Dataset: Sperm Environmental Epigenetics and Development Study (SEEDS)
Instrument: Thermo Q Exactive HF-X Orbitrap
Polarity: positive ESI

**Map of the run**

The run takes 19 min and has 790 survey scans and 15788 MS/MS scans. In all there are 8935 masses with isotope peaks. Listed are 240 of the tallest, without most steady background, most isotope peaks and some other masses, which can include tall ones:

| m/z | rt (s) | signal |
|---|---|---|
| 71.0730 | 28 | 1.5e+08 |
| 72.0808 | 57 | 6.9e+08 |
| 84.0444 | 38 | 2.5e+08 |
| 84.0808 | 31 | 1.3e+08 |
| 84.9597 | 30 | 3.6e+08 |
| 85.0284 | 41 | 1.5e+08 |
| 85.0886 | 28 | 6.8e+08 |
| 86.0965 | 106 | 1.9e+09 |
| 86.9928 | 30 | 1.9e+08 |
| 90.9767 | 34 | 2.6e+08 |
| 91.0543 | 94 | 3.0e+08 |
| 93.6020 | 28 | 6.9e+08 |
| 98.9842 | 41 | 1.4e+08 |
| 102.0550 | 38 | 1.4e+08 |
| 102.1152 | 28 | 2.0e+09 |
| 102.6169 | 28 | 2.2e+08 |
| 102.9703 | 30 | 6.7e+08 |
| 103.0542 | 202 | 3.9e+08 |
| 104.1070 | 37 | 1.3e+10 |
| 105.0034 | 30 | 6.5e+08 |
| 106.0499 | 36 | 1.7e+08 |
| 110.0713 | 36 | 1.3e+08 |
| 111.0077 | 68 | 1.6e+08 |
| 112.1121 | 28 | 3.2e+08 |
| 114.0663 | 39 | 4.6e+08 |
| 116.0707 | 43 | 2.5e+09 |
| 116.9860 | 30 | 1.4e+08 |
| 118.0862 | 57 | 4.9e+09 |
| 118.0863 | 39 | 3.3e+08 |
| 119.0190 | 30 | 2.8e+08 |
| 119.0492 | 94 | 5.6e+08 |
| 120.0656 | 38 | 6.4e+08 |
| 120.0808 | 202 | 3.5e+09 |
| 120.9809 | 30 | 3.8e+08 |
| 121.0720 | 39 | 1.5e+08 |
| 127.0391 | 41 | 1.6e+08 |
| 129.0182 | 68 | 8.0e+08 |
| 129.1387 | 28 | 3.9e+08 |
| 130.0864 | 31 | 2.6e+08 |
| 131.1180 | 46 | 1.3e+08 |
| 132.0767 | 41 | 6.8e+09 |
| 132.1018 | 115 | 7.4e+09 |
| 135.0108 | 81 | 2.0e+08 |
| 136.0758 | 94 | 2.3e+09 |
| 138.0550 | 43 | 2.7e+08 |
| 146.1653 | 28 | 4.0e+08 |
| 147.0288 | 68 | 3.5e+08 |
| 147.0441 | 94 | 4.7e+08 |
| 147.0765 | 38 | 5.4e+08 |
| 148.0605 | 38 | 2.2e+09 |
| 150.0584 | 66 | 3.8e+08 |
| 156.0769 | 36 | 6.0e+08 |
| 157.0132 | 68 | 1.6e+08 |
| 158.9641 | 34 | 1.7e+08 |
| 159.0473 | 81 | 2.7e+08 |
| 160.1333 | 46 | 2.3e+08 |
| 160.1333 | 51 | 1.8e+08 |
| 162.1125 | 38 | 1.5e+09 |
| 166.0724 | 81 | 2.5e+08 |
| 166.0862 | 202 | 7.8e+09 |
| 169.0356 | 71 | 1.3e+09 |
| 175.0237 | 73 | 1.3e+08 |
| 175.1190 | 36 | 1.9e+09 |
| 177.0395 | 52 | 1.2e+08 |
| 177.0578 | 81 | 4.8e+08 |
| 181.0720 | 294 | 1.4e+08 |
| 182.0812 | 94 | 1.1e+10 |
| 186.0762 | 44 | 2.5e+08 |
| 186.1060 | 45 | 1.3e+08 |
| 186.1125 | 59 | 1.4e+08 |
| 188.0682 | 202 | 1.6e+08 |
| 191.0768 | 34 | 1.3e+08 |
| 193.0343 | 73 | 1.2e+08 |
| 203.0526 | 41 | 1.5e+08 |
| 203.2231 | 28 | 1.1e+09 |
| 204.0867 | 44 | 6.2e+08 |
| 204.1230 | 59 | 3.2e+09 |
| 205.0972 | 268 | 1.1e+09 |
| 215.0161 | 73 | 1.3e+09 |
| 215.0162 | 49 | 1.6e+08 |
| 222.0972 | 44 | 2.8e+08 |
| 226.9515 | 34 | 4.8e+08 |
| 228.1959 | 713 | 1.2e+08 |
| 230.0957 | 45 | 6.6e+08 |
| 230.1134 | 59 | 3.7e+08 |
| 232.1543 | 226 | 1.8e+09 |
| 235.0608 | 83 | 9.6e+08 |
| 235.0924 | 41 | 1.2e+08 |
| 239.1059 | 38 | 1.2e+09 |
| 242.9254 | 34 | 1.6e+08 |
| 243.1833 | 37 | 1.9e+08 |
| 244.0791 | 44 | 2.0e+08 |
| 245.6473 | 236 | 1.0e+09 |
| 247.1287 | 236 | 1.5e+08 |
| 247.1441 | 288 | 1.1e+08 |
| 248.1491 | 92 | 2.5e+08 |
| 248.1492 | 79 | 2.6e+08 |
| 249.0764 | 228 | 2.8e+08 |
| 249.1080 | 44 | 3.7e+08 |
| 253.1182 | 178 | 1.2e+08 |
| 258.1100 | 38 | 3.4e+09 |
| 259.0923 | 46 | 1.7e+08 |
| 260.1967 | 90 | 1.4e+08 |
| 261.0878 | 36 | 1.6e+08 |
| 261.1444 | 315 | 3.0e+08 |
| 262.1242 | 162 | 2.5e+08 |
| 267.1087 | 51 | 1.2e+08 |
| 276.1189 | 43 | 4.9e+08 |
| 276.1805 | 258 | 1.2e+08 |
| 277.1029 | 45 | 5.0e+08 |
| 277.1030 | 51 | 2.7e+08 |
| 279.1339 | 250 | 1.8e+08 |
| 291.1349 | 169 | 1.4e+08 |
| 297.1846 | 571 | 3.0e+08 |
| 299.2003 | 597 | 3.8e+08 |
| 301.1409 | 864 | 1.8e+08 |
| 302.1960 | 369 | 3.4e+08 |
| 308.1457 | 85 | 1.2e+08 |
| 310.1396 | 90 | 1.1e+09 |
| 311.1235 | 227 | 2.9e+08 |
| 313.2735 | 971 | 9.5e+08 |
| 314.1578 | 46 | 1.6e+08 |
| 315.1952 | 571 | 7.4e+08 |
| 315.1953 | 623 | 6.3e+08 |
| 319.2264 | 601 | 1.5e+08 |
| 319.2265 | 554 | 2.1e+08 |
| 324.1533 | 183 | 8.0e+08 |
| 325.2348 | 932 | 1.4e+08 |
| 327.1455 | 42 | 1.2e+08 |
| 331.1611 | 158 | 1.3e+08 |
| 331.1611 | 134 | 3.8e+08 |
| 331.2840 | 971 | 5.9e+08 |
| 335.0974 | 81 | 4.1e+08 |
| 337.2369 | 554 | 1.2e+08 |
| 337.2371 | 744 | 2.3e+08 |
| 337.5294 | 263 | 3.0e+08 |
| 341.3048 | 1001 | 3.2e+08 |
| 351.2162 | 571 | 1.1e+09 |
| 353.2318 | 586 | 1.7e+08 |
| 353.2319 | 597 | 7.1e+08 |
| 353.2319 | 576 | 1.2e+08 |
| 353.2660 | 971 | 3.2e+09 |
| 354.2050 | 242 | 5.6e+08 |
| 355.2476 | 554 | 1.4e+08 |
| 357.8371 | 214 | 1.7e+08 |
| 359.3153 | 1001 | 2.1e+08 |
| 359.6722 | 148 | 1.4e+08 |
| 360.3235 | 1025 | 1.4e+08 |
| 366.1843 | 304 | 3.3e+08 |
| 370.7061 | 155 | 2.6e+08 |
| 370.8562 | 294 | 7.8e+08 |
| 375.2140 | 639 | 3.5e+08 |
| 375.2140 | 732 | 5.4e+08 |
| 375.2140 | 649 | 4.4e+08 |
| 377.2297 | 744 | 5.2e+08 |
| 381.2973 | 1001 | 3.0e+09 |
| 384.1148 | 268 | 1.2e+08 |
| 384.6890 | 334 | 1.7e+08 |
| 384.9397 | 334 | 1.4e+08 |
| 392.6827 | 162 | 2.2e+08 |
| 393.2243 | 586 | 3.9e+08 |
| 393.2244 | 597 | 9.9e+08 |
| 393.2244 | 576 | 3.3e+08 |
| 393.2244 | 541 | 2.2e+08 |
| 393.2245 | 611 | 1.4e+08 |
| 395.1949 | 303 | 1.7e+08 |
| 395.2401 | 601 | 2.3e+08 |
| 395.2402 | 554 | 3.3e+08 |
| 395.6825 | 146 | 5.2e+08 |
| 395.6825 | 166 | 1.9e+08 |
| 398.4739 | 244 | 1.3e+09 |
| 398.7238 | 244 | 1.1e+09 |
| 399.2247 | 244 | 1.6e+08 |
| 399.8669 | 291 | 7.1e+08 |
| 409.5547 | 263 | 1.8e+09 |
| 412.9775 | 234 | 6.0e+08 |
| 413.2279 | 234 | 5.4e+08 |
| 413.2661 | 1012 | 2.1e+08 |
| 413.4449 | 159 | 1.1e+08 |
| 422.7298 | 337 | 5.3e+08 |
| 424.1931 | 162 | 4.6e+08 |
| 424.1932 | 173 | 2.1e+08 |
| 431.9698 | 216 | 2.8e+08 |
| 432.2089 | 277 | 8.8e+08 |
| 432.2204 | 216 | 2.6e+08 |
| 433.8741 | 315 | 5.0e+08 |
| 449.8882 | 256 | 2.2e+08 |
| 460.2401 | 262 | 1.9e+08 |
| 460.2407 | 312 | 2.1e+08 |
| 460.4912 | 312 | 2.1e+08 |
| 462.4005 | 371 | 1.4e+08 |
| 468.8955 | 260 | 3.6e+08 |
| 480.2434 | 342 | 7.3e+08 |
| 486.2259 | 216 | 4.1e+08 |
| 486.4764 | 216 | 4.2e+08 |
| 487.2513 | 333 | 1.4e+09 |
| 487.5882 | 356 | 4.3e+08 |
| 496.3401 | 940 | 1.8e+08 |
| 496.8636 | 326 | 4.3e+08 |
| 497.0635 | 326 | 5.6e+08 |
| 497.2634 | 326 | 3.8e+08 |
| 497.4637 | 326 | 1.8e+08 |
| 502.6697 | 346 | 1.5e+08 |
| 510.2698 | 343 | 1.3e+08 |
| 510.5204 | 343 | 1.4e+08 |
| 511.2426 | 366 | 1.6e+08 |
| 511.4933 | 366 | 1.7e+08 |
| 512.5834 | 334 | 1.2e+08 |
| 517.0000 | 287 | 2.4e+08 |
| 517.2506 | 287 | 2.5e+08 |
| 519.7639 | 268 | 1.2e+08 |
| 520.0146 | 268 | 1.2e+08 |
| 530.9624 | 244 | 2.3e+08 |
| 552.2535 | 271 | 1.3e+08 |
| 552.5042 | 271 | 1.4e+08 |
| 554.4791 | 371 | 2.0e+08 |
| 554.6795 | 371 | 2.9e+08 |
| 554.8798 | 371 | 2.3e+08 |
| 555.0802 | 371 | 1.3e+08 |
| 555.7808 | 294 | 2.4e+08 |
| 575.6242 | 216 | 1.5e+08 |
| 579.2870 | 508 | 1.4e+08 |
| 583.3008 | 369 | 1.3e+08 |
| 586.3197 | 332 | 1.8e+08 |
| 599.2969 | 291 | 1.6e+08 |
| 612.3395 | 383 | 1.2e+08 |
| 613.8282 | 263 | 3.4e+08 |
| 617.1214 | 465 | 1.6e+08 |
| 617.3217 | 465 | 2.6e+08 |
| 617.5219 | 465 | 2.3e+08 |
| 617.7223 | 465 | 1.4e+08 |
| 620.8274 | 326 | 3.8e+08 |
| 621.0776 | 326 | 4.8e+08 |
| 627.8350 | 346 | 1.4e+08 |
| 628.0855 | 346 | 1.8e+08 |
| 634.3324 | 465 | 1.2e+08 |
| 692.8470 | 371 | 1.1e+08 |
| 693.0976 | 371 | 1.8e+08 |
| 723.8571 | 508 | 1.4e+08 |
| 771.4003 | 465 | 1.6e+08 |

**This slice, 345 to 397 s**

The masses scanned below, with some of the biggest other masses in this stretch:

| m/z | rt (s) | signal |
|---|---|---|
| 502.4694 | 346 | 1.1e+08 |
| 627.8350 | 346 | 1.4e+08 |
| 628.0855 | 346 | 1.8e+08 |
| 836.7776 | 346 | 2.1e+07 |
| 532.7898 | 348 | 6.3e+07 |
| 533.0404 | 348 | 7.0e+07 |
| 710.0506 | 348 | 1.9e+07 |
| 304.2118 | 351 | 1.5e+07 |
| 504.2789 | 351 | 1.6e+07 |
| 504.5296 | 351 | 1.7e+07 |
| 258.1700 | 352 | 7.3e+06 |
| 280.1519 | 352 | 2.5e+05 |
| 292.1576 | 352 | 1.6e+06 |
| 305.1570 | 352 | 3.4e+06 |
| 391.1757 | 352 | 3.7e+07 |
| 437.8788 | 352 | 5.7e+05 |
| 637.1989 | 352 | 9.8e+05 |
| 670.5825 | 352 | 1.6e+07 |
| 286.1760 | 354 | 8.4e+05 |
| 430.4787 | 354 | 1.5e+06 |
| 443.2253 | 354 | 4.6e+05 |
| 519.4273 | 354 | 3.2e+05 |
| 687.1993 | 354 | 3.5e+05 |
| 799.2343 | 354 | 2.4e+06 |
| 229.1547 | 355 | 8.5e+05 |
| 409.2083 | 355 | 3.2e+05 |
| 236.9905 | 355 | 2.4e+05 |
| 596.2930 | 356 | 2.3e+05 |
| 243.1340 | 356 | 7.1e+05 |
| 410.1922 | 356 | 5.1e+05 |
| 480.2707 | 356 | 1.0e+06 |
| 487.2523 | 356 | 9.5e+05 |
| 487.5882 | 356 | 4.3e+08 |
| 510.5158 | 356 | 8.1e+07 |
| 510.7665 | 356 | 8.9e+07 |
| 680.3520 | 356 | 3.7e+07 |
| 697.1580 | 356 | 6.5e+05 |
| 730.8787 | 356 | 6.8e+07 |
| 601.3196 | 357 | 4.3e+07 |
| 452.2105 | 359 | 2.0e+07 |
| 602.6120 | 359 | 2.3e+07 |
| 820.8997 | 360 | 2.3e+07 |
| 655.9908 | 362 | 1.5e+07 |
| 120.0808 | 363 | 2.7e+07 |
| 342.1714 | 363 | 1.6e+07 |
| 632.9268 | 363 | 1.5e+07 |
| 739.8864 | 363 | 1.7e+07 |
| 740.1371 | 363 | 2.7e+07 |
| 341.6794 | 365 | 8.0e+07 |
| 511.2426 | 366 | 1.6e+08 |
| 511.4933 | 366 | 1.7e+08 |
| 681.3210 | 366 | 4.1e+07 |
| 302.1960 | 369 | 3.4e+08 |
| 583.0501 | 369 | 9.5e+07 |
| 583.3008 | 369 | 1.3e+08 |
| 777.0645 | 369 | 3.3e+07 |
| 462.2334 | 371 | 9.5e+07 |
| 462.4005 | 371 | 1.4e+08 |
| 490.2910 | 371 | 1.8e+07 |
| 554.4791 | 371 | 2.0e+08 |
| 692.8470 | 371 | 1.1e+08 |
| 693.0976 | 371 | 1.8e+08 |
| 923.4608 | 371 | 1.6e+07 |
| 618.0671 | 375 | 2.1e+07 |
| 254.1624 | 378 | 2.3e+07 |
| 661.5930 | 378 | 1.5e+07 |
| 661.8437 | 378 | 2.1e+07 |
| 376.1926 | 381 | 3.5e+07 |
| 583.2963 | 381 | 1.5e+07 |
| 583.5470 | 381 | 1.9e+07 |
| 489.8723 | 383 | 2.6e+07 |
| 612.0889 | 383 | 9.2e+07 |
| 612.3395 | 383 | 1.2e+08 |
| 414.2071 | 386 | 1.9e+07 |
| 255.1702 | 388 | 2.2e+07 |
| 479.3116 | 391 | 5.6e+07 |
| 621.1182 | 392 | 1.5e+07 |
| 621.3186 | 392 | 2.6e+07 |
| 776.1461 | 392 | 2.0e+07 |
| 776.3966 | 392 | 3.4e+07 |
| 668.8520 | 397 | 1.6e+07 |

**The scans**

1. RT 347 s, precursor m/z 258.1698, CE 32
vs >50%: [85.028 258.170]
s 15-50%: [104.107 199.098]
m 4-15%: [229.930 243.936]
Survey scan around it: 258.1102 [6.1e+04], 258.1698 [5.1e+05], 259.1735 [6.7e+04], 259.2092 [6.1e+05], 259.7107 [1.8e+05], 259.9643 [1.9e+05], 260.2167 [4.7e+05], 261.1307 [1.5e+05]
Ion formula probably C13H24NO4+.
Peak assignments:
85.028 C4H5O2+
104.107 C5H14NO+
258.170 precursor

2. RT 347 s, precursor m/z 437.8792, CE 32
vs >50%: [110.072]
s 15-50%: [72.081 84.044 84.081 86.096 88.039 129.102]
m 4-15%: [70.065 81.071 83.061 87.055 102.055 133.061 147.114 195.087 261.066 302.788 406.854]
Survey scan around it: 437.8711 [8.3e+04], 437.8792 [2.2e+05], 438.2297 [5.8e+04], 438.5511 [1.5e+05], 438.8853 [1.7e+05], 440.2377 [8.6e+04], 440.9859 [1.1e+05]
By mass alone: 129.102 C6H13N2O+, 110.072 C5H8N3+, 102.055 C4H8NO2+, 88.039 C3H6NO2+, 87.055 C3H7N2O+, 86.096 C5H12N+, 84.081 C5H10N+, 84.044 C4H6NO+, 83.061 C4H7N2+, 81.071 C6H9+, 72.081 C4H10N+, 70.065 C4H8N+. Commonly read as 110.072 (histidine immonium), 86.096 (leucine or isoleucine immonium), 84.081 (lysine or pipecolate immonium), though other structures fit. The spectrum may be mixed.

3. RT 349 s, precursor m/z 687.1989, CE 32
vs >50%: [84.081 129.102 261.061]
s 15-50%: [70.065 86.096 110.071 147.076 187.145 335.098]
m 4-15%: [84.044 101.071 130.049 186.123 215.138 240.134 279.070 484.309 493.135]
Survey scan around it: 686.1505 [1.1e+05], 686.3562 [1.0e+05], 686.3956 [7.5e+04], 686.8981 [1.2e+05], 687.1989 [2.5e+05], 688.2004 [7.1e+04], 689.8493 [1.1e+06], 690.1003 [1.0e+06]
By mass alone: 147.076 C5H11N2O3+, 130.049 C5H8NO3+, 129.102 C6H13N2O+, 110.071 C5H8N3+, 101.071 C4H9N2O+, 86.096 C5H12N+, 84.081 C5H10N+, 84.044 C4H6NO+, 70.065 C4H8N+. Commonly read as 110.071 (histidine immonium), 86.096 (leucine or isoleucine immonium), 84.081 (lysine or pipecolate immonium), though other structures fit.

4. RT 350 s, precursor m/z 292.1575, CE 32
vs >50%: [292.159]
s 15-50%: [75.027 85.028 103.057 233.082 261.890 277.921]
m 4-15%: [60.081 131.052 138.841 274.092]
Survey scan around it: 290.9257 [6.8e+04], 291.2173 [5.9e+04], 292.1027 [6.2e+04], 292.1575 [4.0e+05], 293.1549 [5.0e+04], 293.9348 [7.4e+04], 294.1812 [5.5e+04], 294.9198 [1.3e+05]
Ion formula probably C13H26NO4S+.
Peak assignments:
60.081 C3H10N+
75.027 C3H7S+
85.028 C4H5O2+
103.057 C5H11S+
131.052 C6H11OS+
292.159 precursor

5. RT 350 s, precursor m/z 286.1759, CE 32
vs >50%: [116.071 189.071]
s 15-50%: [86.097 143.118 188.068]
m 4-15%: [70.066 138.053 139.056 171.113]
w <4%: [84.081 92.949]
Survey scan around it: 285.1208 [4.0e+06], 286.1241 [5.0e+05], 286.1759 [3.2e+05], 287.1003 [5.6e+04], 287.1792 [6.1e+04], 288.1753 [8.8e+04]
C13H24N3O4+; most likely C13H23N3O4 as [M+H]+. No structure assigned.
Peak assignments:
70.066 C4H8N+
86.097 C5H12N+
116.071 C5H10NO2+
143.118 C7H15N2O+
171.113 C8H15N2O2+
Ranked candidates for C13H23N3O4 [M+H]+:
Gly-Ile-Pro, CCC(C)C(NC(=O)CN)C(=O)N1CCCC1C(=O)O, p=0.07
Gly-Leu-Pro, CC(C)CC(NC(=O)CN)C(=O)N1CCCC1C(=O)O, p=0.06
CC(C)CC(N)C(=O)NCC(=O)N1CCCC1C(=O)O, p=0.05
other, p=0.82

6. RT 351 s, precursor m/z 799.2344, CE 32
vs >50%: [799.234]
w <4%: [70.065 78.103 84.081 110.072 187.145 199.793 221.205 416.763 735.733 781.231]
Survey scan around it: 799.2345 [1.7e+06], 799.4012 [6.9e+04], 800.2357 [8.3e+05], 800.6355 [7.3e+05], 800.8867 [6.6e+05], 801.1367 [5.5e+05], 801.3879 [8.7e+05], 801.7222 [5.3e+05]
By mass alone: 110.072 C5H8N3+, 84.081 C5H10N+, 70.065 C4H8N+. Commonly read as 110.072 (histidine immonium), 84.081 (lysine or pipecolate immonium), 70.065 (proline immonium), though other structures fit.

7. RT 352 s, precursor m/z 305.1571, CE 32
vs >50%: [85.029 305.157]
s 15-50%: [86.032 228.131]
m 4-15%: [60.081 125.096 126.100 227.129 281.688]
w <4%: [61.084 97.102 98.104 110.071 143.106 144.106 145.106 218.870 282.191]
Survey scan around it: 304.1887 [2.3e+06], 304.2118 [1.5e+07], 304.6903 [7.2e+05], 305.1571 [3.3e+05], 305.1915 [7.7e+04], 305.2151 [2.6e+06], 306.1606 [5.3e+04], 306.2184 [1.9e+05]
Likely Hexaethylene glycol, OCCOCCOCCOCCOCCOCCO (C12H26O7, [M+Na]+). Another ion of the same compound would help confirm this. The spectrum may be mixed.
Peak assignments:
85.029 C4H5O2+
125.096 C8H13O+
227.129 C12H19O4+
305.157 precursor

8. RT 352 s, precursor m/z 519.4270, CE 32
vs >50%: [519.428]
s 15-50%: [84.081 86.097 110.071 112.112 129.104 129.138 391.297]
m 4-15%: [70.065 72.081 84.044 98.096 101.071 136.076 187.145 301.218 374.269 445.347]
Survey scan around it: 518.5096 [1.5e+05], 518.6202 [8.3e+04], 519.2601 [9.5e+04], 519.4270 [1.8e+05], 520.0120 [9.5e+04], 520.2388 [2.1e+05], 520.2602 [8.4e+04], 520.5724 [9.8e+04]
Candidate ion formulas, none certain: C30H55N4O3+, score 0.46. By mass alone: 136.076 C8H10NO+, 129.138 C7H17N2+, 112.112 C7H14N+, 110.071 C5H8N3+, 101.071 C4H9N2O+, 98.096 C6H12N+, 86.097 C5H12N+, 84.081 C5H10N+, 84.044 C4H6NO+, 72.081 C4H10N+, 70.065 C4H8N+. Commonly read as 136.076 (tyrosine immonium), 110.071 (histidine immonium), 86.097 (leucine or isoleucine immonium), though other structures fit. The spectrum may be mixed.

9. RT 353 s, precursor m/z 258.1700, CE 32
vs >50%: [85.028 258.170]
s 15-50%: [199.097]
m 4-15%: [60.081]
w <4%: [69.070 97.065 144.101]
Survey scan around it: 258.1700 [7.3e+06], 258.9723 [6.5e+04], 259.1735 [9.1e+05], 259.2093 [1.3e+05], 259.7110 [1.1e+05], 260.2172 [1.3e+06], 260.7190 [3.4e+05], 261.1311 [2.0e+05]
acylcarnitine; CAR 6:1; C13H23NO4; [M+H]+.
Peak assignments:
60.081 C3H10N+
85.028 C4H5O2+
199.097 C10H15O4+ (loss of C3H9N)
258.170 precursor

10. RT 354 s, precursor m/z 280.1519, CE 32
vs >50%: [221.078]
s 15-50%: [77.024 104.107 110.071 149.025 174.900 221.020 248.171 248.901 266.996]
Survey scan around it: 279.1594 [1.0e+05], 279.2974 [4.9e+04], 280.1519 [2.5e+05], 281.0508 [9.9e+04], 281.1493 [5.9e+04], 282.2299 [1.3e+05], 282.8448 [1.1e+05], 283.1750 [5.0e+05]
Appears at about the same time as scan 9, and the two masses fit one molecule, C13H23NO4, as [M+H]+ there and [M+Na]+ here. Tentatively the lipid CAR 6:1 (C13H23NO4, [M+Na]+). Another ion of the same compound would help confirm this.
Peak assignments:
77.024 C2H5O3+
104.107 C5H14NO+
221.078 C10H14NaO4+ (loss of C3H9N)

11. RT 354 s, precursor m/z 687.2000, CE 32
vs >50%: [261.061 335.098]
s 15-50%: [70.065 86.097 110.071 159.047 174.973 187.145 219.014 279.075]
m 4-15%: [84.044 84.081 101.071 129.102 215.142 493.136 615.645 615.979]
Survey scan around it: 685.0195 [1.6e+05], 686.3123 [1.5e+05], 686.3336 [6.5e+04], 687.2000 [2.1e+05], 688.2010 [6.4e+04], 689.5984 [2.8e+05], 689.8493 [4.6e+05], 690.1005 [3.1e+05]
By mass alone: 129.102 C6H13N2O+, 110.071 C5H8N3+, 101.071 C4H9N2O+, 86.097 C5H12N+, 84.081 C5H10N+, 84.044 C4H6NO+, 70.065 C4H8N+. Commonly read as 110.071 (histidine immonium), 86.097 (leucine or isoleucine immonium), 70.065 (proline immonium), though other structures fit.

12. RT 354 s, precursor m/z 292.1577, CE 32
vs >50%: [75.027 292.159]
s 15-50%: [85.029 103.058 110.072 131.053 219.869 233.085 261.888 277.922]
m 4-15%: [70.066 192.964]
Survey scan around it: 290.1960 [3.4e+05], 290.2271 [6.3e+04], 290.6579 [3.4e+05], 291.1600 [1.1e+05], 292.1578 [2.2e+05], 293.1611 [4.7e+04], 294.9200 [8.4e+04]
Ion formula probably C13H26NO4S+.
Peak assignments:
70.066 C4H8N+
75.027 C3H7S+
85.029 C4H5O2+
103.058 C5H11S+
131.053 C6H11OS+
233.085 C10H17O4S+ (loss of C3H9N)
292.159 precursor

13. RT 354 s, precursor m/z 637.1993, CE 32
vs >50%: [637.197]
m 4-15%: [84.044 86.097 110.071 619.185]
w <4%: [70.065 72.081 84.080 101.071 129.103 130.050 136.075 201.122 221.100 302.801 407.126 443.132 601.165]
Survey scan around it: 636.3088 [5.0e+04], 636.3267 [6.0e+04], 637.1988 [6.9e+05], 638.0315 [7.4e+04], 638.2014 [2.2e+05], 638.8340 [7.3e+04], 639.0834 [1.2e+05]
C26H28F3N8O8+ fits the precursor's mass; [M+H]+ of C26H27F3N8O8. Structure not assigned.
Peak assignments:
70.065 C4H8N+
72.081 C4H10N+
84.044 C4H6NO+
84.080 C5H10N+
86.097 C5H12N+
101.071 C4H9N2O+
110.071 C5H8N3+
129.103 C6H13N2O+
130.050 C5H8NO3+
136.075 C8H10NO+
619.185 C26H26F3N8O7+ (loss of H2O)
637.197 precursor

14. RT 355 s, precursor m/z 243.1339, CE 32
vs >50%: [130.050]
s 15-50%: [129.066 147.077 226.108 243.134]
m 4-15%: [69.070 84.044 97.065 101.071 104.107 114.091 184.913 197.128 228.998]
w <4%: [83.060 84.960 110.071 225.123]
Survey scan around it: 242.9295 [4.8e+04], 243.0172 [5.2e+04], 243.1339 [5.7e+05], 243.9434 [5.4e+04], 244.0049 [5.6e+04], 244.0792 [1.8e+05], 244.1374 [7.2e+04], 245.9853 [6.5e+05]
C11H19N2O4+; most likely C11H18N2O4 as [M+H]+. No structure assigned.
Peak assignments:
69.070 C5H9+
84.044 C4H6NO+
97.065 C6H9O+
101.071 C4H9N2O+
104.107 C5H14NO+
114.091 C6H12NO+
129.066 C5H9N2O2+
130.050 C5H8NO3+
147.077 C5H11N2O3+ (loss of C6H8O)
197.128 C10H17N2O2+ (loss of CH2O2)
226.108 C11H16NO4+ (loss of NH3)
243.134 precursor

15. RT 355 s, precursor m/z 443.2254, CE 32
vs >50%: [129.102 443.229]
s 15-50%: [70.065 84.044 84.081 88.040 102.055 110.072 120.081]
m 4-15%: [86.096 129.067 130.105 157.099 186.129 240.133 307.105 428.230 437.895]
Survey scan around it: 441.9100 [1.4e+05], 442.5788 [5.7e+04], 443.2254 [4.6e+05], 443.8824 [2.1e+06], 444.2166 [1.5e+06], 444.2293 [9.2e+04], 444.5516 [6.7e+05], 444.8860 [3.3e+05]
Candidate ion formulas, none certain: C18H31N6O7+, score 0.10. By mass alone: 129.102 C6H13N2O+, 120.081 C8H10N+, 110.072 C5H8N3+, 102.055 C4H8NO2+, 88.040 C3H6NO2+, 86.096 C5H12N+, 84.081 C5H10N+, 84.044 C4H6NO+, 70.065 C4H8N+. Commonly read as 120.081 (phenylalanine immonium), 110.072 (histidine immonium), 84.081 (lysine or pipecolate immonium), though other structures fit. The spectrum may be mixed.

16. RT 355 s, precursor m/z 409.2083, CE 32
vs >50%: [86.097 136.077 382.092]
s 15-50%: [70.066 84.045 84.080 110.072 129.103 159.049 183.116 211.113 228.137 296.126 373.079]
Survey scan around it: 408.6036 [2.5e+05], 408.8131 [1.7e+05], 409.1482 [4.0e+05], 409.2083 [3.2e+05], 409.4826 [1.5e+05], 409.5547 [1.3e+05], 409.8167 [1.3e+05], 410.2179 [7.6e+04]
[M+H]+ of C19H28N4O6; a weak lead is Ile-Asn-Tyr, CCC(C)C(N)C(=O)NC(CC(N)=O)C(=O)NC(Cc1ccc(O)cc1)C(=O)O or something close to it. A better scan would help confirm this. The spectrum may be mixed.
Peak assignments:
70.066 C4H8N+
84.045 C4H6NO+
84.080 C5H10N+
86.097 C5H12N+
110.072 C5H8N3+
129.103 C6H13N2O+
136.077 C8H10NO+
183.116 C14H15+
296.126 C15H20O6+•
Ranked candidates for C19H28N4O6 [M+H]+:
Ile-Asn-Tyr, CCC(C)C(N)C(=O)NC(CC(N)=O)C(=O)NC(Cc1ccc(O)cc1)C(=O)O, p=0.15
Leu-Asn-Tyr, CC(C)CC(N)C(=O)NC(CC(N)=O)C(=O)NC(Cc1ccc(O)cc1)C(=O)O, p=0.12
other, p=0.73

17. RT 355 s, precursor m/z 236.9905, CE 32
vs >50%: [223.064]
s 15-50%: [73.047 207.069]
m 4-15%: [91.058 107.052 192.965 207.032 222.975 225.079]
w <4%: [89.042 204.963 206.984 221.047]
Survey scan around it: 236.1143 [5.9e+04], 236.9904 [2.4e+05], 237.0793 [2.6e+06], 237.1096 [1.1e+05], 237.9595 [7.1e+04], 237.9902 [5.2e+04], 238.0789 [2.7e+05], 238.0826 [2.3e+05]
Reads as siloxane background ion. The spectrum may be mixed.

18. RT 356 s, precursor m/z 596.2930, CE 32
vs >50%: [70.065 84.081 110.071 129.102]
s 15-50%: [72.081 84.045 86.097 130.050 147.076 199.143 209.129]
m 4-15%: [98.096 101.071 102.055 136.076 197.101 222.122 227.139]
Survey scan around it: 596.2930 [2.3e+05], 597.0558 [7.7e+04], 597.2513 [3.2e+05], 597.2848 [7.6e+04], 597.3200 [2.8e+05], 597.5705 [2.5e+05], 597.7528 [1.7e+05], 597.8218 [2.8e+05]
By mass alone: 147.076 C5H11N2O3+, 136.076 C8H10NO+, 130.050 C5H8NO3+, 129.102 C6H13N2O+, 110.071 C5H8N3+, 102.055 C4H8NO2+, 101.071 C4H9N2O+, 98.096 C6H12N+, 86.097 C5H12N+, 84.081 C5H10N+, 84.045 C4H6NO+, 72.081 C4H10N+, 70.065 C4H8N+. Commonly read as 110.071 (histidine immonium), 86.097 (leucine or isoleucine immonium), 84.081 (lysine or pipecolate immonium), though other structures fit.

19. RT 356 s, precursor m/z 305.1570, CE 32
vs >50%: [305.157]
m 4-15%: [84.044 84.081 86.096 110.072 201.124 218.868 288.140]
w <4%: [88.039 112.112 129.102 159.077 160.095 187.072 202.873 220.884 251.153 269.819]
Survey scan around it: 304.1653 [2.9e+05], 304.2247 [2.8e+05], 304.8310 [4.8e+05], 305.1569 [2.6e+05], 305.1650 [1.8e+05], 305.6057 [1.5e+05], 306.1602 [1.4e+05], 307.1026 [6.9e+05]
By mass alone: 129.102 C6H13N2O+, 112.112 C7H14N+, 110.072 C5H8N3+, 88.039 C3H6NO2+, 86.096 C5H12N+, 84.081 C5H10N+, 84.044 C4H6NO+. Commonly read as 110.072 (histidine immonium), 86.096 (leucine or isoleucine immonium), 84.081 (lysine or pipecolate immonium), though other structures fit. The spectrum may be mixed.

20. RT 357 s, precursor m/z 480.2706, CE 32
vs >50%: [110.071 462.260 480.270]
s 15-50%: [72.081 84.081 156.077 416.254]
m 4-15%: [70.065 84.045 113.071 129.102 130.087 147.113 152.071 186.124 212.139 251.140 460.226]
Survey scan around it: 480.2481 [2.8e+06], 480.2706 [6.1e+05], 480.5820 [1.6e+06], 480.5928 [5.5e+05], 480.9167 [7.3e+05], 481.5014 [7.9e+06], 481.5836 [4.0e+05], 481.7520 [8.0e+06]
Candidate ion formulas, none certain: C24H38N3O7+, score 0.88. If right, neutral C24H37N3O7, [M+H]+. If C24H38N3O7+: assigned product ions: 462.260 C24H36N3O6+, 416.254 C23H34N3O4+, 251.140 C13H19N2O3+, 212.139 C10H18N3O2+, 186.124 C8H16N3O2+, 156.077 C6H10N3O2+, 152.071 C8H10NO2+, 147.113 C6H15N2O2+, 130.087 C6H12NO2+, 129.102 C6H13N2O+, 113.071 C5H9N2O+, 110.071 C5H8N3+, 84.081 C5H10N+, 84.045 C4H6NO+, 72.081 C4H10N+, 70.065 C4H8N+. Neutral losses: H2O to 462.260. The spectrum may be mixed.

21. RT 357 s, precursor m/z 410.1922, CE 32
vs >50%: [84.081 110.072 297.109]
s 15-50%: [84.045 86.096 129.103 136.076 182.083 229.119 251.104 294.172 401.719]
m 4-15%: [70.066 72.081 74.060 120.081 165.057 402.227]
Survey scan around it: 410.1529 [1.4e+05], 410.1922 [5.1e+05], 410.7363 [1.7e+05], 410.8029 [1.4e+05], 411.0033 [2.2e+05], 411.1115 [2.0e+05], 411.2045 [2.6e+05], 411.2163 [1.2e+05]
C19H28N3O7+; most likely C19H27N3O7 as [M+H]+. No structure assigned.
Peak assignments:
70.066 C4H8N+
72.081 C4H10N+
74.060 C3H8NO+
84.045 C4H6NO+
84.081 C5H10N+
86.096 C5H12N+
110.072 C5H8N3+
120.081 C8H10N+
129.103 C6H13N2O+
136.076 C8H10NO+
182.083 C12H10N2+•
229.119 C10H17N2O4+
297.109 C13H17N2O6+

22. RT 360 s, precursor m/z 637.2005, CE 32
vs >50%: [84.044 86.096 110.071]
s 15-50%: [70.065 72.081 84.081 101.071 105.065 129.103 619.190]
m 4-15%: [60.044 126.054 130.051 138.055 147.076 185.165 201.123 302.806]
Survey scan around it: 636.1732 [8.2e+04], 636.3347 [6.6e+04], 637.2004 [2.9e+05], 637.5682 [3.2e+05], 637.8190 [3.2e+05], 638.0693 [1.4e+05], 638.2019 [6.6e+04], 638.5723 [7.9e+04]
Candidate ion formulas, none certain: C27H33N4O14+, score 0.10. By mass alone: 147.076 C5H11N2O3+, 138.055 C7H8NO2+, 129.103 C6H13N2O+, 110.071 C5H8N3+, 101.071 C4H9N2O+, 86.096 C5H12N+, 84.081 C5H10N+, 84.044 C4H6NO+, 72.081 C4H10N+, 70.065 C4H8N+, 60.044 C2H6NO+. Commonly read as 110.071 (histidine immonium), 86.096 (leucine or isoleucine immonium), 84.081 (lysine or pipecolate immonium), though other structures fit. The spectrum may be mixed.

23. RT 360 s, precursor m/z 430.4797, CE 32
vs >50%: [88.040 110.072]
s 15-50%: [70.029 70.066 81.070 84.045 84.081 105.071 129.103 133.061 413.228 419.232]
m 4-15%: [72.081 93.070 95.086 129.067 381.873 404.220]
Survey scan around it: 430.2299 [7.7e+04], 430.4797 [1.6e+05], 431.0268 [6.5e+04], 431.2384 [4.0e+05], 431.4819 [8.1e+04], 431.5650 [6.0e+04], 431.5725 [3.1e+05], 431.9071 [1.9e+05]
By mass alone: 110.072 C5H8N3+, 95.086 C7H11+, 93.070 C7H9+, 88.040 C3H6NO2+, 84.081 C5H10N+, 84.045 C4H6NO+, 81.070 C6H9+, 72.081 C4H10N+, 70.066 C4H8N+, 70.029 C3H4NO+. Commonly read as 110.072 (histidine immonium), 84.081 (lysine or pipecolate immonium), 84.045 (glutamate or glutamine fragment), though other structures fit. The spectrum may be mixed.

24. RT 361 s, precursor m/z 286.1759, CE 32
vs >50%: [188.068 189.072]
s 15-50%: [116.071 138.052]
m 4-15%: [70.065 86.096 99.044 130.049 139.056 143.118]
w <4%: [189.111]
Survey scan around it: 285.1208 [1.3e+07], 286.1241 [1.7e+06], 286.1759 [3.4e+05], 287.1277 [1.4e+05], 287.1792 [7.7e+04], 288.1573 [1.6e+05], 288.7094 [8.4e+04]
C13H24N3O4+; most likely C13H23N3O4 as [M+H]+. No structure assigned. The spectrum may be mixed.

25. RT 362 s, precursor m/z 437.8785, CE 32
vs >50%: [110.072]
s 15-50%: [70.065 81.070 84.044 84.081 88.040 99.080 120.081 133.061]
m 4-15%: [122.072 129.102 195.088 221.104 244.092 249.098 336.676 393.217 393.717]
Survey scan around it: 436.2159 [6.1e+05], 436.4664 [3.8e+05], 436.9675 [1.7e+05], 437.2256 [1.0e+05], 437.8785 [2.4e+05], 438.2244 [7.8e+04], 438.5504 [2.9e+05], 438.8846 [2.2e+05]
By mass alone: 129.102 C6H13N2O+, 120.081 C8H10N+, 110.072 C5H8N3+, 99.080 C6H11O+, 88.040 C3H6NO2+, 84.081 C5H10N+, 84.044 C4H6NO+, 81.070 C6H9+, 70.065 C4H8N+. Commonly read as 120.081 (phenylalanine immonium), 110.072 (histidine immonium), 84.081 (lysine or pipecolate immonium), though other structures fit. The spectrum may be mixed.

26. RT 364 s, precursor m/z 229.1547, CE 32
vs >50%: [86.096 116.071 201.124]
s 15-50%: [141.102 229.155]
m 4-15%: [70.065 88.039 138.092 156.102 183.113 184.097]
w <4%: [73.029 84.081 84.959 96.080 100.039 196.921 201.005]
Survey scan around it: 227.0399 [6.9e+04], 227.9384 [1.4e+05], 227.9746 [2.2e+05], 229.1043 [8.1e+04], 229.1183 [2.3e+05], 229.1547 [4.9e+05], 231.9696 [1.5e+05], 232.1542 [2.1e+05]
C11H21N2O3+; most likely C11H20N2O3 as [M+H]+. No structure assigned. Likely class: Carboxylic acids and derivatives.
Peak assignments:
70.065 C4H8N+
86.096 C5H12N+
88.039 C3H6NO2+
116.071 C5H10NO2+
138.092 C8H12NO+ (loss of C3H9NO2)
141.102 C7H13N2O+ (loss of C4H8O2)
156.102 C8H14NO2+ (loss of C3H7NO)
183.113 C9H15N2O2+ (loss of C2H6O)
184.097 C9H14NO3+ (loss of C2H7N)
201.124 C9H17N2O3+ (loss of C2H4)
229.155 precursor
Ranked candidates for C11H20N2O3 [M+H]+:
Leucylproline, CC(C)CC(N)C(=O)N1CCCC1C(=O)O, p=0.19
H-Ile-Pro-OH, CCC(C)C(N)C(=O)N1CCCC1C(=O)O, p=0.17
other, p=0.64

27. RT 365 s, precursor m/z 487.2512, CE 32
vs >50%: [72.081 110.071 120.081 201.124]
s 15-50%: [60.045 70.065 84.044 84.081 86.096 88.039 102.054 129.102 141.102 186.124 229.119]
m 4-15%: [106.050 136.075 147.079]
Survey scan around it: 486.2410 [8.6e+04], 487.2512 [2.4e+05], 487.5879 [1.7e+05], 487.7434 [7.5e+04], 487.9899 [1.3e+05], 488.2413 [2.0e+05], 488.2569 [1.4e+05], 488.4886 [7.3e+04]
By mass alone: 141.102 C7H13N2O+, 129.102 C6H13N2O+, 120.081 C8H10N+, 110.071 C5H8N3+, 106.050 C3H8NO3+, 102.054 C4H8NO2+, 88.039 C3H6NO2+, 86.096 C5H12N+, 84.081 C5H10N+, 84.044 C4H6NO+, 72.081 C4H10N+, 70.065 C4H8N+, 60.045 C2H6NO+. Commonly read as 120.081 (phenylalanine immonium), 110.071 (histidine immonium), 86.096 (leucine or isoleucine immonium), though other structures fit. The spectrum may be mixed.

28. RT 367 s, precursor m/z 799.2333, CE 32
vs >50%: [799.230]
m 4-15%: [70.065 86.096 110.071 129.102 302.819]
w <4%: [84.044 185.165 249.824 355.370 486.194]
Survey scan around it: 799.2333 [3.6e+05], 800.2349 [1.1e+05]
By mass alone: 129.102 C6H13N2O+, 110.071 C5H8N3+, 86.096 C5H12N+, 84.044 C4H6NO+, 70.065 C4H8N+. Commonly read as 110.071 (histidine immonium), 86.096 (leucine or isoleucine immonium), 84.044 (glutamate or glutamine fragment), though other structures fit.

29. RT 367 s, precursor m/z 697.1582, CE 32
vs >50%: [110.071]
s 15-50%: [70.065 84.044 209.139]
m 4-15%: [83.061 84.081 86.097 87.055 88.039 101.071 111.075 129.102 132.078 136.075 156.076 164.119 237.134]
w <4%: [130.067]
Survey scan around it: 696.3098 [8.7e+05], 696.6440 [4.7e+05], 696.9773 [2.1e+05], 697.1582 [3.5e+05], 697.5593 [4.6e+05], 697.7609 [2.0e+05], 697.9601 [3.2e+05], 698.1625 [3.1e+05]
By mass alone: 164.119 C9H14N3+, 136.075 C8H10NO+, 110.071 C5H8N3+, 101.071 C4H9N2O+, 88.039 C3H6NO2+, 87.055 C3H7N2O+, 86.097 C5H12N+, 84.081 C5H10N+, 84.044 C4H6NO+, 83.061 C4H7N2+, 70.065 C4H8N+. Commonly read as 110.071 (histidine immonium), 84.044 (glutamate or glutamine fragment), 70.065 (proline immonium), though other structures fit. The spectrum may be mixed.

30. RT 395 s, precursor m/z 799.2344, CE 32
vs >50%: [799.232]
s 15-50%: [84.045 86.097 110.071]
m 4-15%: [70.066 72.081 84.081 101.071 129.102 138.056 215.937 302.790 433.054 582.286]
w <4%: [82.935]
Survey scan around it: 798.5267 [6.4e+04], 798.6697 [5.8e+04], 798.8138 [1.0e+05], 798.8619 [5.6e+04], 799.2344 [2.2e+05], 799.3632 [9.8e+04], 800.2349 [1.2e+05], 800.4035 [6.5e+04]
By mass alone: 138.056 C7H8NO2+, 129.102 C6H13N2O+, 110.071 C5H8N3+, 101.071 C4H9N2O+, 86.097 C5H12N+, 84.081 C5H10N+, 84.045 C4H6NO+, 72.081 C4H10N+, 70.066 C4H8N+. Commonly read as 110.071 (histidine immonium), 86.097 (leucine or isoleucine immonium), 84.081 (lysine or pipecolate immonium), though other structures fit. The spectrum may be mixed.

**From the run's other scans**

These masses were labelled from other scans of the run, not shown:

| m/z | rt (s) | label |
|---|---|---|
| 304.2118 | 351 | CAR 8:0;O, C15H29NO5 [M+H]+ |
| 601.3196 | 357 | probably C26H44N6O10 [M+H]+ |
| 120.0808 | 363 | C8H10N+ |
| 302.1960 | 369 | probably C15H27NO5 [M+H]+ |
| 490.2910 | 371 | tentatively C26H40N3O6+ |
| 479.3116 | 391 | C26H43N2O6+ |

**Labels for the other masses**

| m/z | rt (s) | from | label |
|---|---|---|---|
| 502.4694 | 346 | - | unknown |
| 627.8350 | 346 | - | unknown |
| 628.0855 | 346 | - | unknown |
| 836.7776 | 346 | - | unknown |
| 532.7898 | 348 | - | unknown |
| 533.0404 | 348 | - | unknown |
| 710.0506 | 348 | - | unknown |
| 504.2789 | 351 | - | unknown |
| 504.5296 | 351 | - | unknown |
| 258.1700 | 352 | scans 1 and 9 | CAR 6:1, C13H23NO4 [M+H]+ |
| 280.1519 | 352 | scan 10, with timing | probably [M+Na]+ of the molecule that gives 258.1700 (CAR 6:1) |
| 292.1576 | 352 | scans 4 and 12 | tentatively C13H26NO4S+ |
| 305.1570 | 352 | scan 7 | likely Hexaethylene glycol, C12H26O7 [M+Na]+ (the spectrum may be mixed), usually a lab contaminant |
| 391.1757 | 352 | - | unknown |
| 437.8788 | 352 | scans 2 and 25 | unknown |
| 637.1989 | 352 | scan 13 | probably C26H27F3N8O8 [M+H]+ |
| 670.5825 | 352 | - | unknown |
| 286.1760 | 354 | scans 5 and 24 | probably C13H23N3O4 [M+H]+ |
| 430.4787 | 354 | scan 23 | unknown |
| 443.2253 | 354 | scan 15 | unknown |
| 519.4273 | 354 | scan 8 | unknown |
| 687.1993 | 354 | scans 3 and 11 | unknown |
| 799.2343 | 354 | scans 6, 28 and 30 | unknown |
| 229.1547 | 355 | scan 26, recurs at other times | probably C11H20N2O3 [M+H]+ (perhaps background, or a peak's tail) |
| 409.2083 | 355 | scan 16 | tentatively Ile-Asn-Tyr or an isomer, C19H28N4O6 [M+H]+ (the spectrum may be mixed) |
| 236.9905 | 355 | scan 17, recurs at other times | probably a siloxane background ion (perhaps background, or a peak's tail) |
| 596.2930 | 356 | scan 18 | unknown |
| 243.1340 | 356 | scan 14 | probably C11H18N2O4 [M+H]+ |
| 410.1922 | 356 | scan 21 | probably C19H27N3O7 [M+H]+ |
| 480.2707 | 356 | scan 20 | unknown |
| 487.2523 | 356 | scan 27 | unknown |
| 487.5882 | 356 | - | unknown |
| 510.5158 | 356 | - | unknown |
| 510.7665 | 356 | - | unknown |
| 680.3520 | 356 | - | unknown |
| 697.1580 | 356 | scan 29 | unknown |
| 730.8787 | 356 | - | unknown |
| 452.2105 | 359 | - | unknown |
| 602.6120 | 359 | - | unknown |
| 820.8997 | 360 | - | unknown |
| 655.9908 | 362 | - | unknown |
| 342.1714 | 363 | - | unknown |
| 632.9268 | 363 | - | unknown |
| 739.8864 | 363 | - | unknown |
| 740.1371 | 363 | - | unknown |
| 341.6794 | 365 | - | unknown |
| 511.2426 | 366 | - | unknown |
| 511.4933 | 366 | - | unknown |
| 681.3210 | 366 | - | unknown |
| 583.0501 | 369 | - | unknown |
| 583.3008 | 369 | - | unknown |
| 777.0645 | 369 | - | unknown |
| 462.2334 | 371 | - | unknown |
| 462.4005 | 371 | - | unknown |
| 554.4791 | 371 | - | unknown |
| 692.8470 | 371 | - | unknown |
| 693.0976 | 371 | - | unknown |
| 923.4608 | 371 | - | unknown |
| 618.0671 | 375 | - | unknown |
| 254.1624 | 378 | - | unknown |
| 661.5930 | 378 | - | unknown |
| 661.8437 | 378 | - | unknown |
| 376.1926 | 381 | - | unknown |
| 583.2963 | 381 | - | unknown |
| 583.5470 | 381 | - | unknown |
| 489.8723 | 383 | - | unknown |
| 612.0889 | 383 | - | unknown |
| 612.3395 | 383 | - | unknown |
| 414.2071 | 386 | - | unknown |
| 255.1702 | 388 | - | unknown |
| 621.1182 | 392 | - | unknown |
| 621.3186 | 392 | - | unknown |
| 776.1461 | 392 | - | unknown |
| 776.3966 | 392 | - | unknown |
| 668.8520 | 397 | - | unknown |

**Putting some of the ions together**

- At 352 s, 2 masses probably come from one molecule, CAR 6:1 (C13H23NO4): 258.1700 [M+H]+ and 280.1519 [M+Na]+.